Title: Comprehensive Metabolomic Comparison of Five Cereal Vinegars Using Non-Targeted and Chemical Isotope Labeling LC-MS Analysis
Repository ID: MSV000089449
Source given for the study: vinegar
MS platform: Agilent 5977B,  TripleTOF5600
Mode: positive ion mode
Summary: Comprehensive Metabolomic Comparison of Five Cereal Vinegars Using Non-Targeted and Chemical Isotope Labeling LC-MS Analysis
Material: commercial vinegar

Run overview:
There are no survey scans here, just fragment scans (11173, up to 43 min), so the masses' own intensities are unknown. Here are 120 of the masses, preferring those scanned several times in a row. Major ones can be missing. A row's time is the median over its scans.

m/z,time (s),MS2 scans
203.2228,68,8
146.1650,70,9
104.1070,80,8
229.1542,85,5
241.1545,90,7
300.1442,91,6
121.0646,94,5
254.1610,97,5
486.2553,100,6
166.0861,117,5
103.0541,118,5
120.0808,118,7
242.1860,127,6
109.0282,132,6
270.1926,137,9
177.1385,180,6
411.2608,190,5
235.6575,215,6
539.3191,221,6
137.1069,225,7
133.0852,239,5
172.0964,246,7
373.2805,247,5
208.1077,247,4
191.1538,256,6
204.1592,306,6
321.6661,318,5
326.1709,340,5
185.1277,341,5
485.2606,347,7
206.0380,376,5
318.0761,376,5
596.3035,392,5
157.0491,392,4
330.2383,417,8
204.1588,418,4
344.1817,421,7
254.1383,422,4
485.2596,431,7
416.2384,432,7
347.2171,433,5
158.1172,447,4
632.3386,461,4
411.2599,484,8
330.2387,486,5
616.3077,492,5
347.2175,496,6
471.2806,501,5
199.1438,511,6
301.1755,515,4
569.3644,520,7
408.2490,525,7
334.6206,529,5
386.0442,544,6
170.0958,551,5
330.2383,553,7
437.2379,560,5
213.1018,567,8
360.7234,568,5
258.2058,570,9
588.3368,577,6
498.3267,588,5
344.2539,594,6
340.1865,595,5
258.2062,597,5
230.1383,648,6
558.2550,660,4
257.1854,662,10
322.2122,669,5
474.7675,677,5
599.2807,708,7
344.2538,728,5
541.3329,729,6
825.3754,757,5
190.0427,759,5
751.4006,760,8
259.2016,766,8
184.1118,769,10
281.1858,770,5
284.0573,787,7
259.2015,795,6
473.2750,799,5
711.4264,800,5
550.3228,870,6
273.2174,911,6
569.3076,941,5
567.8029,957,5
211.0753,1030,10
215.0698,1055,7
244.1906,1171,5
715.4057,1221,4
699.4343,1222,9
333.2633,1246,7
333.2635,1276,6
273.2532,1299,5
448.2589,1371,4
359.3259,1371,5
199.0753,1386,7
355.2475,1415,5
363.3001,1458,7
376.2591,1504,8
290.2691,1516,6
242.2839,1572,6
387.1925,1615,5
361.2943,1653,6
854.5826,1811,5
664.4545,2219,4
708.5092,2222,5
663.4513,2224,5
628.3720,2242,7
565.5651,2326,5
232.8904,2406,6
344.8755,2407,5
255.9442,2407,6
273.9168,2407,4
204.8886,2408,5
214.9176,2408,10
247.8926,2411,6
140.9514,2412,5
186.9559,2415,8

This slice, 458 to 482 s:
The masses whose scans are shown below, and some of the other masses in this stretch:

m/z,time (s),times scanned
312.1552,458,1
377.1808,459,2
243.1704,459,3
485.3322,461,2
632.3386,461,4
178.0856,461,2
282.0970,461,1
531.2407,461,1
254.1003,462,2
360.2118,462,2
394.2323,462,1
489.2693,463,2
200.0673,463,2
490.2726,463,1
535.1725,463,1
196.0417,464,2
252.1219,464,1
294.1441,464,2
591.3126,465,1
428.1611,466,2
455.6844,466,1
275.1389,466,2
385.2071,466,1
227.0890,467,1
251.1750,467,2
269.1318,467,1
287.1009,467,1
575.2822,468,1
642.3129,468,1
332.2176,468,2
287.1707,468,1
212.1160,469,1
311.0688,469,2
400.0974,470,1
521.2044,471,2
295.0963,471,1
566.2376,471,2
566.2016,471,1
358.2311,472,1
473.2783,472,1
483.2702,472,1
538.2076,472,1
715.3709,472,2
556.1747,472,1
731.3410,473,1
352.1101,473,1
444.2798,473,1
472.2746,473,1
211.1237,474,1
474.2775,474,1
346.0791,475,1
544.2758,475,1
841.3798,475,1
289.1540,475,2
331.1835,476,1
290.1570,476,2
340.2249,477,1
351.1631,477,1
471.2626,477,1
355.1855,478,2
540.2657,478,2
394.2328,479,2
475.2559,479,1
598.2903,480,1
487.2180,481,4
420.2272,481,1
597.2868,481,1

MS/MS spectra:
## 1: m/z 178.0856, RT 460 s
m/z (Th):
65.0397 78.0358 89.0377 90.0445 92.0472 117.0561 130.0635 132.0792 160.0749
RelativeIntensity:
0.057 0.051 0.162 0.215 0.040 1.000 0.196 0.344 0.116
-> Best ion formula, uncertain: C10H12NO2+. This spectrum alone may not be enough to confirm it.

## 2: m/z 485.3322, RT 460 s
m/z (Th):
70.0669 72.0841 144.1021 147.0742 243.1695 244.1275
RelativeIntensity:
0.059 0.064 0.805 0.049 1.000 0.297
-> [2M+H]+ of C12H22N2O3; a weak lead is CCOC(=O)C1CCCN1C(=O)C(N)C(C)C or something close to it. Likely class: Carboxylic acids and derivatives. This ion alone may not settle the call.
Peak formulas, by exact mass:
  243.1695 C12H23N2O3+
  144.1021 C7H14NO2+

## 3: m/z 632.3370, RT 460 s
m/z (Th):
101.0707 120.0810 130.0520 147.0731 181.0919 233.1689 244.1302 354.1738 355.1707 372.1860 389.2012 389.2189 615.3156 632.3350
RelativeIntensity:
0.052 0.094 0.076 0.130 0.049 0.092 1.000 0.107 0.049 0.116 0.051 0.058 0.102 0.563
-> Mass differences fit NH3 to 615.3156. Low-mass fragments fit 120.0810 C8H10N+, 101.0707 C4H9N2O+.

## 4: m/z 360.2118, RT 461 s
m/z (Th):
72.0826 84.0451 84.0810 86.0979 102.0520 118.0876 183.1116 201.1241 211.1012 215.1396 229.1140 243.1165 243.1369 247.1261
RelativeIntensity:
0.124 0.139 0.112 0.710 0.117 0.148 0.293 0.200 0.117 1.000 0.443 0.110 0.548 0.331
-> Best ion formula, uncertain: C16H30N3O6+. This spectrum alone may not be enough to confirm it.

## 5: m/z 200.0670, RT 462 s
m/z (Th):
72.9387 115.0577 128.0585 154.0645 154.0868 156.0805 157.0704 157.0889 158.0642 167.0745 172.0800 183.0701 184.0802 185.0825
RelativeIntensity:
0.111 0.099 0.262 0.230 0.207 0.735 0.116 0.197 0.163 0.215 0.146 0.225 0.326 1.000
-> Composition C10H11NNaO2+; not identified further. This ion alone may not settle the call.

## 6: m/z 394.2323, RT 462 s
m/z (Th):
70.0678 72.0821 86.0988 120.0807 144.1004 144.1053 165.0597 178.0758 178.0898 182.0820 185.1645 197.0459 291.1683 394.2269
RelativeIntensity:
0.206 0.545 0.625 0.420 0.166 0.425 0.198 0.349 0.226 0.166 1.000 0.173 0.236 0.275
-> Best ion formula, uncertain: C20H32N3O5+.

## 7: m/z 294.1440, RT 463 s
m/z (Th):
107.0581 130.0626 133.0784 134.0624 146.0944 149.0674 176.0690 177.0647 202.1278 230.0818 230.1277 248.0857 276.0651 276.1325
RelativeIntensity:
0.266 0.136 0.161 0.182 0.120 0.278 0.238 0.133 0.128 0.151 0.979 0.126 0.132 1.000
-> C14H20N3O4+; most likely C14H19N3O4 as [M+H]+. No structure assigned.
Peak formulas, by exact mass:
  230.1277 C13H16N3O+ loss of CH2O2 + H2O
  230.0818 C13H12NO3+

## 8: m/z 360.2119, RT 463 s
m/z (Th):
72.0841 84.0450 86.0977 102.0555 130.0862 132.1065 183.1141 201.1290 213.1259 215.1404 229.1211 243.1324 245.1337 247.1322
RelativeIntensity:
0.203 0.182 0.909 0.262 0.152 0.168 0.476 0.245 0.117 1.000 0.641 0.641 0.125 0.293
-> [M+H]+ of C16H29N3O6; a weak lead is Ile-Glu-Val, CCC(C)C(N)C(=O)NC(CCC(=O)O)C(=O)NC(C(=O)O)C(C)C or something close to it.
Candidates for C16H29N3O6 [M+H]+, with the chance of each:
  0.33 Ile-Glu-Val, CCC(C)C(N)C(=O)NC(CCC(=O)O)C(=O)NC(C(=O)O)C(C)C
  0.09 Leu-Glu-Val, CC(C)CC(N)C(=O)NC(CCC(=O)O)C(=O)NC(C(=O)O)C(C)C
  0.58 something else
Peak formulas, by exact mass:
  247.1322 C15H19O3+
  215.1404 C10H19N2O3+
  213.1259 C13H15N3+•
  201.1290 C14H17O+
  183.1141 C9H15N2O2+
  130.0862 C6H12NO2+
  102.0555 C4H8NO2+
  86.0977 C5H12N+
  84.0450 C4H6NO+

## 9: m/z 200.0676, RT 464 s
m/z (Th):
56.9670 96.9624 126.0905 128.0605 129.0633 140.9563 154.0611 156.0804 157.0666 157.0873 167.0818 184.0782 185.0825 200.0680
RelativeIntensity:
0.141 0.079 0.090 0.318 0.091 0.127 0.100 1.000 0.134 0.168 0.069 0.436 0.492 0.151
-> Composition C10H11NNaO2+; not identified further. This ion alone may not settle the call.

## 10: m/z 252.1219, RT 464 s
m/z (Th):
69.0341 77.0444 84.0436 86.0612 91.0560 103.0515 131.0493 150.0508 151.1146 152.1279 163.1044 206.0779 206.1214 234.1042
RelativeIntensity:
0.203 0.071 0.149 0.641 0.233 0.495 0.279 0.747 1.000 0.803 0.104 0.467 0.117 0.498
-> Best ion formula, uncertain: C13H18NO4+. Much of the strong signal is not assigned to this ion.

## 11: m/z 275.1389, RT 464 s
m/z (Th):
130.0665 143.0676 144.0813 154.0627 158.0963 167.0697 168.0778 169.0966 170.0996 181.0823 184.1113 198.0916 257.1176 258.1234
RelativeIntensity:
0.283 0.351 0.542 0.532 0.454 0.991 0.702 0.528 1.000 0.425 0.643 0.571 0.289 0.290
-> C15H19N2O3+; most likely C15H18N2O3 as [M+H]+. No structure assigned. A better scan would help confirm this.
Peak formulas, by exact mass:
  198.0916 C13H12NO+ loss of C2H7NO2
  184.1113 C13H14N+ loss of C2H5NO3
  169.0966 C8H13N2O2+
  168.0778 C9H12O3+•
  167.0697 C9H11O3+
  158.0963 C11H12N+
  154.0627 C8H10O3+•
  144.0813 C10H10N+
  130.0665 C9H8N+

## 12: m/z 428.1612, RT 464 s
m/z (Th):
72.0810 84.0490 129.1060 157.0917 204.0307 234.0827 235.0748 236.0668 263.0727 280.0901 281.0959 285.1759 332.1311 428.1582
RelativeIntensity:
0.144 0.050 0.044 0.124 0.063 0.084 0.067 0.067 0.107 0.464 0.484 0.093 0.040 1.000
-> Low-mass fragments fit 72.0810 C4H10N+. Candidate ion formulas, none certain: C22H23FN3O5+, score 0.13.

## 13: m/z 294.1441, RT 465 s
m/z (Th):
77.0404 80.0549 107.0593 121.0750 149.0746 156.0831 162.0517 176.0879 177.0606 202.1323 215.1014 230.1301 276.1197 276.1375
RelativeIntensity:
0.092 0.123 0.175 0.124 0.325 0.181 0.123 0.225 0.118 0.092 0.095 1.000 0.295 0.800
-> C14H20N3O4+; most likely C14H19N3O4 as [M+H]+. No structure assigned.

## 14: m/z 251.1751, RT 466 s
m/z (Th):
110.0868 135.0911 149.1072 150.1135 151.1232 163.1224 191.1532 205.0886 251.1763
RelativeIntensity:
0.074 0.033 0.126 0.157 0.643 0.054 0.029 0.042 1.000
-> Low-mass fragments fit 151.1232 C9H15N2+, 149.1072 C9H13N2+. Candidate ion formulas, none certain: C14H23N2O2+, score 0.40.

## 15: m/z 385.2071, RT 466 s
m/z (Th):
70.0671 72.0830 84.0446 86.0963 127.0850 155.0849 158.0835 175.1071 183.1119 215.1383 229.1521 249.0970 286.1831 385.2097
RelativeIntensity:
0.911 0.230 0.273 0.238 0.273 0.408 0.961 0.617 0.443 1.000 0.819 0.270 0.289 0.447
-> Low-mass fragments fit 86.0963 C5H12N+, 84.0446 C4H6NO+. Often a marker: 86.0963 (leucine or isoleucine immonium), 84.0446 (glutamate or glutamine fragment); isomers are possible.

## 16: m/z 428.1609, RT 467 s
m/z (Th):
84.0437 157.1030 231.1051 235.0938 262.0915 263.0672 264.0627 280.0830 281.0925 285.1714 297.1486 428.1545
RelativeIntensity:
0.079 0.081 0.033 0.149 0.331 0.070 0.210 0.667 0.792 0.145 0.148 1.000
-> Candidate ion formulas, none certain: C22H23FN3O5+, score 0.14.

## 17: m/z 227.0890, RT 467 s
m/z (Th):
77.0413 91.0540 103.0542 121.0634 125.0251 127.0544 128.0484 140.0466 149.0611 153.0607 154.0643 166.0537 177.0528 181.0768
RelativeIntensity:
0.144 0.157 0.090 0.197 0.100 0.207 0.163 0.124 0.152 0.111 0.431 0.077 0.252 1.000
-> Best ion formula, uncertain: C11H15O5+. This spectrum alone may not be enough to confirm it. Much of the strong signal is not assigned to this ion.

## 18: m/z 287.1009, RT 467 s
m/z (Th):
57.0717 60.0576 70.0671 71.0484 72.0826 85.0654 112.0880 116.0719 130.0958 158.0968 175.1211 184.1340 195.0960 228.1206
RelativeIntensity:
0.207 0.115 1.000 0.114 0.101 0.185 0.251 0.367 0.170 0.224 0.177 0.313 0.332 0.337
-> Low-mass fragments fit 158.0968 C11H12N+, 116.0719 C5H10NO2+, 85.0654 C5H9O+.

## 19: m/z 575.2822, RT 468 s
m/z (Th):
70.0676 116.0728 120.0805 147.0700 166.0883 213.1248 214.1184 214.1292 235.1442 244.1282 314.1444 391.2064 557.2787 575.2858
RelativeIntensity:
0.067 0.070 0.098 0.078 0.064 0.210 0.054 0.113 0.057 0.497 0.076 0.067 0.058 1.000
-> Best ion formula, uncertain: C27H39N6O8+. This spectrum alone may not be enough to confirm it.
Candidates for C27H38N6O8 [M+H]+, with the chance of each:
  0.47 NC(=O)CCC(NC(=O)C1CCCN1C(=O)C1CCCN1C(=O)C(N)Cc1ccccc1)C(=O)NC(CO)C(=O)O
  0.53 something else
Peak formulas, by exact mass:
  575.2858 precursor
  391.2064 C17H31N2O8+
  314.1444 C12H20N5O5+
  235.1442 C13H19N2O2+
  214.1292 C8H16N5O2+
  214.1184 C9H16N3O3+
  213.1248 C10H17N2O3+
  120.0805 C8H10N+

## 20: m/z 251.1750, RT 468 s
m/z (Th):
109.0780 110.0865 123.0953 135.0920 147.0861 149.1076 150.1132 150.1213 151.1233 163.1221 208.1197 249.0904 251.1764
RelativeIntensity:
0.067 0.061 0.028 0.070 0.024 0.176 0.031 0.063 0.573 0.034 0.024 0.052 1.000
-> Low-mass fragments fit 151.1233 C9H15N2+. Candidate ion formulas, none certain: C14H23N2O2+, score 0.41.

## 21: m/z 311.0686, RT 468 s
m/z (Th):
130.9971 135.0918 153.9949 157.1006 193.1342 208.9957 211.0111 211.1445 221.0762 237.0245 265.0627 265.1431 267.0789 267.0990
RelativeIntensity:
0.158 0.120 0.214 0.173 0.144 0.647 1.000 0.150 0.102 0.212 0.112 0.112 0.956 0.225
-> Mass differences fit CO2 to 267.0789, CH2O2 to 265.0627. Low-mass fragments fit 135.0918 C8H11N2+.

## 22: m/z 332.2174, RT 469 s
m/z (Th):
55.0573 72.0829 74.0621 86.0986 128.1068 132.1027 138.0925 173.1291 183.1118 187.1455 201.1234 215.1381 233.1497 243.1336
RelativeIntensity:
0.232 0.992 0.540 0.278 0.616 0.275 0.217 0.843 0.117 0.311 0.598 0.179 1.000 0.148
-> C15H30N3O5+; most likely C15H29N3O5 as [M+H]+. No structure assigned. Likely class: Polypeptides.
Candidates for C15H29N3O5 [M+H]+, with the chance of each:
  0.16 Val-Thr-Leu, CC(C)CC(NC(=O)C(NC(=O)C(N)C(C)C)C(C)O)C(=O)O
  0.06 Val-Thr-Ile, CCC(C)C(NC(=O)C(NC(=O)C(N)C(C)C)C(C)O)C(=O)O
  0.78 something else
Peak formulas, by exact mass:
  243.1336 C11H19N2O4+ loss of C4H11NO
  233.1497 C10H21N2O4+ loss of C5H9NO
  215.1381 C10H19N2O3+
  201.1234 C9H17N2O3+
  187.1455 C9H19N2O2+
  183.1118 C9H15N2O2+
  173.1291 C8H17N2O2+
  138.0925 C8H12NO+
  132.1027 C6H14NO2+
  128.1068 C7H14NO+

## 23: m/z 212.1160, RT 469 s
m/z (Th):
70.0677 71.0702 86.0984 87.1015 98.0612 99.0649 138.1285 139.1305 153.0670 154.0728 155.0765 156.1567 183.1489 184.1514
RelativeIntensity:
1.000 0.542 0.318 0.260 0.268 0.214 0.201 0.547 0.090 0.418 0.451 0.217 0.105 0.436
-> Low-mass fragments fit 138.1285 C9H16N+.

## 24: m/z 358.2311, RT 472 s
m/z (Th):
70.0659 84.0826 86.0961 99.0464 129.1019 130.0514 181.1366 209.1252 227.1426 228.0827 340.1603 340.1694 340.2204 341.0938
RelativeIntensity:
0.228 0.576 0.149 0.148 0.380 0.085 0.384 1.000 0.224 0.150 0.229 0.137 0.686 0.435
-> Mass differences fit H2O to 340.2204. Low-mass fragments fit 86.0961 C5H12N+, 70.0659 C4H8N+. Often a marker: 70.0659 (proline immonium); isomers are possible.

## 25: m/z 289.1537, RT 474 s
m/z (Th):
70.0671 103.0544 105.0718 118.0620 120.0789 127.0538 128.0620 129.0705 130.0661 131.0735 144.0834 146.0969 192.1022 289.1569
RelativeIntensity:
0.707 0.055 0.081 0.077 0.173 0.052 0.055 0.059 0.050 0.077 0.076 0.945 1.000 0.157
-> C16H21N2O3+; most likely C16H20N2O3 as [M+H]+. No structure assigned. Likely class: Carboxylic acids and derivatives.
Peak formulas, by exact mass:
  289.1569 precursor
  192.1022 C11H14NO2+ loss of C5H7NO
  146.0969 C10H12N+
  130.0661 C9H8N+
  129.0705 C10H9+
  127.0538 C10H7+
  103.0544 C8H7+

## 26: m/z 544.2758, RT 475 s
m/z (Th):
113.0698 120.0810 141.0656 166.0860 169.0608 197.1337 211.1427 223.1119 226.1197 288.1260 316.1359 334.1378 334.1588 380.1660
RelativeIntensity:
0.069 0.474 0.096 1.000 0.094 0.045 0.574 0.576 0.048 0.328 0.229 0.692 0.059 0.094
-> Low-mass fragments fit 141.0656 C6H9N2O2+, 120.0810 C8H10N+. Often a marker: 120.0810 (phenylalanine immonium); isomers are possible.

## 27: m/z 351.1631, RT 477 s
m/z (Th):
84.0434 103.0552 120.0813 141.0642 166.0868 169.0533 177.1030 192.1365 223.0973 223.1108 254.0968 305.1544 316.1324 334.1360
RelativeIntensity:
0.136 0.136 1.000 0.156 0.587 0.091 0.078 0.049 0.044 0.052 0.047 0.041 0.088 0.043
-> Low-mass fragments fit 120.0813 C8H10N+, 103.0552 C8H7+. Often a marker: 120.0813 (phenylalanine immonium); isomers are possible. Candidate ion formulas, none certain: C14H24N4NaO5+, score 0.08.

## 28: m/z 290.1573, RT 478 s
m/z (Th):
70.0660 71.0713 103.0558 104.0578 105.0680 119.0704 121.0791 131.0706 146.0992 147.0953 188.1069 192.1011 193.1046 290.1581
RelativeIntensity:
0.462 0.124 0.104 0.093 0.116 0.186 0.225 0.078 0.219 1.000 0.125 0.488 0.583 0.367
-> Composition C16H21N2O3+; not identified further. What was isolated is the M+1 isotope of that ion.

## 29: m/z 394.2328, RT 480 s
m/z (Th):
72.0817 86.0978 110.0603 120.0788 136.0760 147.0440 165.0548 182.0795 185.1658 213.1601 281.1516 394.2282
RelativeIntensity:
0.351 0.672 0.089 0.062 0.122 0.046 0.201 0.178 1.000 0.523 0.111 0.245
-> [M+H]+ of C20H31N3O5; a weak lead is Leu-Val-Tyr, CC(C)CC(N)C(=O)NC(C(=O)NC(Cc1ccc(O)cc1)C(=O)O)C(C)C or something close to it. Likely class: Polypeptides.
Candidates for C20H31N3O5 [M+H]+, with the chance of each:
  0.23 Leu-Val-Tyr, CC(C)CC(N)C(=O)NC(C(=O)NC(Cc1ccc(O)cc1)C(=O)O)C(C)C
  0.12 Ile-Val-Tyr, CCC(C)C(N)C(=O)NC(C(=O)NC(Cc1ccc(O)cc1)C(=O)O)C(C)C
  0.65 something else
Peak formulas, by exact mass:
  281.1516 C14H21N2O4+
  213.1601 C11H21N2O2+
  185.1658 C10H21N2O+
  165.0548 C9H9O3+
  147.0440 C9H7O2+
  136.0760 C8H10NO+
  110.0603 C6H8NO+
  72.0817 C4H10N+

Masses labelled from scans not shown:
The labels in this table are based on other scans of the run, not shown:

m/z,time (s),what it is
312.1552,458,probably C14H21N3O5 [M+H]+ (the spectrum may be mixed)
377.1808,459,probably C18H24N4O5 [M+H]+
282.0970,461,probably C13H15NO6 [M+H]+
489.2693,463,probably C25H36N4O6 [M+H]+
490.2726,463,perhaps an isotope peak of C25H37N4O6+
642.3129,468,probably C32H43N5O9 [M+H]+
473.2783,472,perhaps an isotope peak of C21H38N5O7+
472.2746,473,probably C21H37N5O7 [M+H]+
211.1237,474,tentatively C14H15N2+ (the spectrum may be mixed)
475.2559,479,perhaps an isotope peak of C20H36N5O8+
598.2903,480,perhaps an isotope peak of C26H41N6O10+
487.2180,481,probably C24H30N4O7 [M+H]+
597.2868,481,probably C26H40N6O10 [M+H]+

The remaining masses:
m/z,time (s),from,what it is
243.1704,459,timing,probably [M+H]+ of the molecule that gives 485.3322 (tentatively CCOC(=O)C1CCCN1C(=O)C(N)C(C)C or an isomer)
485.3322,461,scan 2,"tentatively CCOC(=O)C1CCCN1C(=O)C(N)C(C)C or an isomer, C12H22N2O3 [2M+H]+"
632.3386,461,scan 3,unknown
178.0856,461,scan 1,tentatively C10H12NO2+
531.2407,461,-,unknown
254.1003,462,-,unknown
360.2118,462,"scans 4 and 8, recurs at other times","tentatively Ile-Glu-Val or an isomer, C16H29N3O6 [M+H]+ (perhaps background, or a peak's tail)"
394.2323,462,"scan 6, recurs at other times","tentatively C20H32N3O5+ (perhaps background, or a peak's tail)"
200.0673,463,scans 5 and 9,probably C10H11NNaO2+
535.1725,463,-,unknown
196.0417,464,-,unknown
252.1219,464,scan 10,tentatively C13H18NO4+ (the spectrum may be mixed)
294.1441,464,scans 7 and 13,probably C14H19N3O4 [M+H]+
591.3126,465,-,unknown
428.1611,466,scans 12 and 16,unknown
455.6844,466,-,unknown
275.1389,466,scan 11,probably C15H18N2O3 [M+H]+
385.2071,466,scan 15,unknown
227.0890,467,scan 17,tentatively C11H15O5+ (the spectrum may be mixed)
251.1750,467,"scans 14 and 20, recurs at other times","unknown (perhaps background, or a peak's tail)"
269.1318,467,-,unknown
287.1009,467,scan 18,unknown
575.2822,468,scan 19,tentatively C27H39N6O8+
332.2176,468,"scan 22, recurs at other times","probably C15H29N3O5 [M+H]+ (perhaps background, or a peak's tail)"
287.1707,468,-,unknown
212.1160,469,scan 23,unknown
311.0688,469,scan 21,unknown
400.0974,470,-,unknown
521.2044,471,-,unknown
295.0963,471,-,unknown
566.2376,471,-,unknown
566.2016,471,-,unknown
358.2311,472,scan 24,unknown
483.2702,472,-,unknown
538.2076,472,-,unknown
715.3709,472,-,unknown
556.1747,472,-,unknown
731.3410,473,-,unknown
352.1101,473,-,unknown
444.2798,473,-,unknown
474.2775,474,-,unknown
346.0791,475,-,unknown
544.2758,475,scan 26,unknown
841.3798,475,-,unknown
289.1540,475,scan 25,probably C16H20N2O3 [M+H]+
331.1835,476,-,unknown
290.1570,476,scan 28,perhaps an isotope peak of C16H21N2O3+
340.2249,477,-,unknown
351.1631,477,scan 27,unknown
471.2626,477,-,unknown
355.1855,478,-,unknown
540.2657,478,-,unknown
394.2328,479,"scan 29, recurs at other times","tentatively Leu-Val-Tyr or an isomer, C20H31N3O5 [M+H]+ (perhaps background, or a peak's tail)"
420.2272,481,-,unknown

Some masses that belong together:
- At 461 s, 2 masses probably come from one molecule, tentatively CCOC(=O)C1CCCN1C(=O)C(N)C(C)C or an isomer (C12H22N2O3): 485.3322 [2M+H]+ and 243.1704 [M+H]+.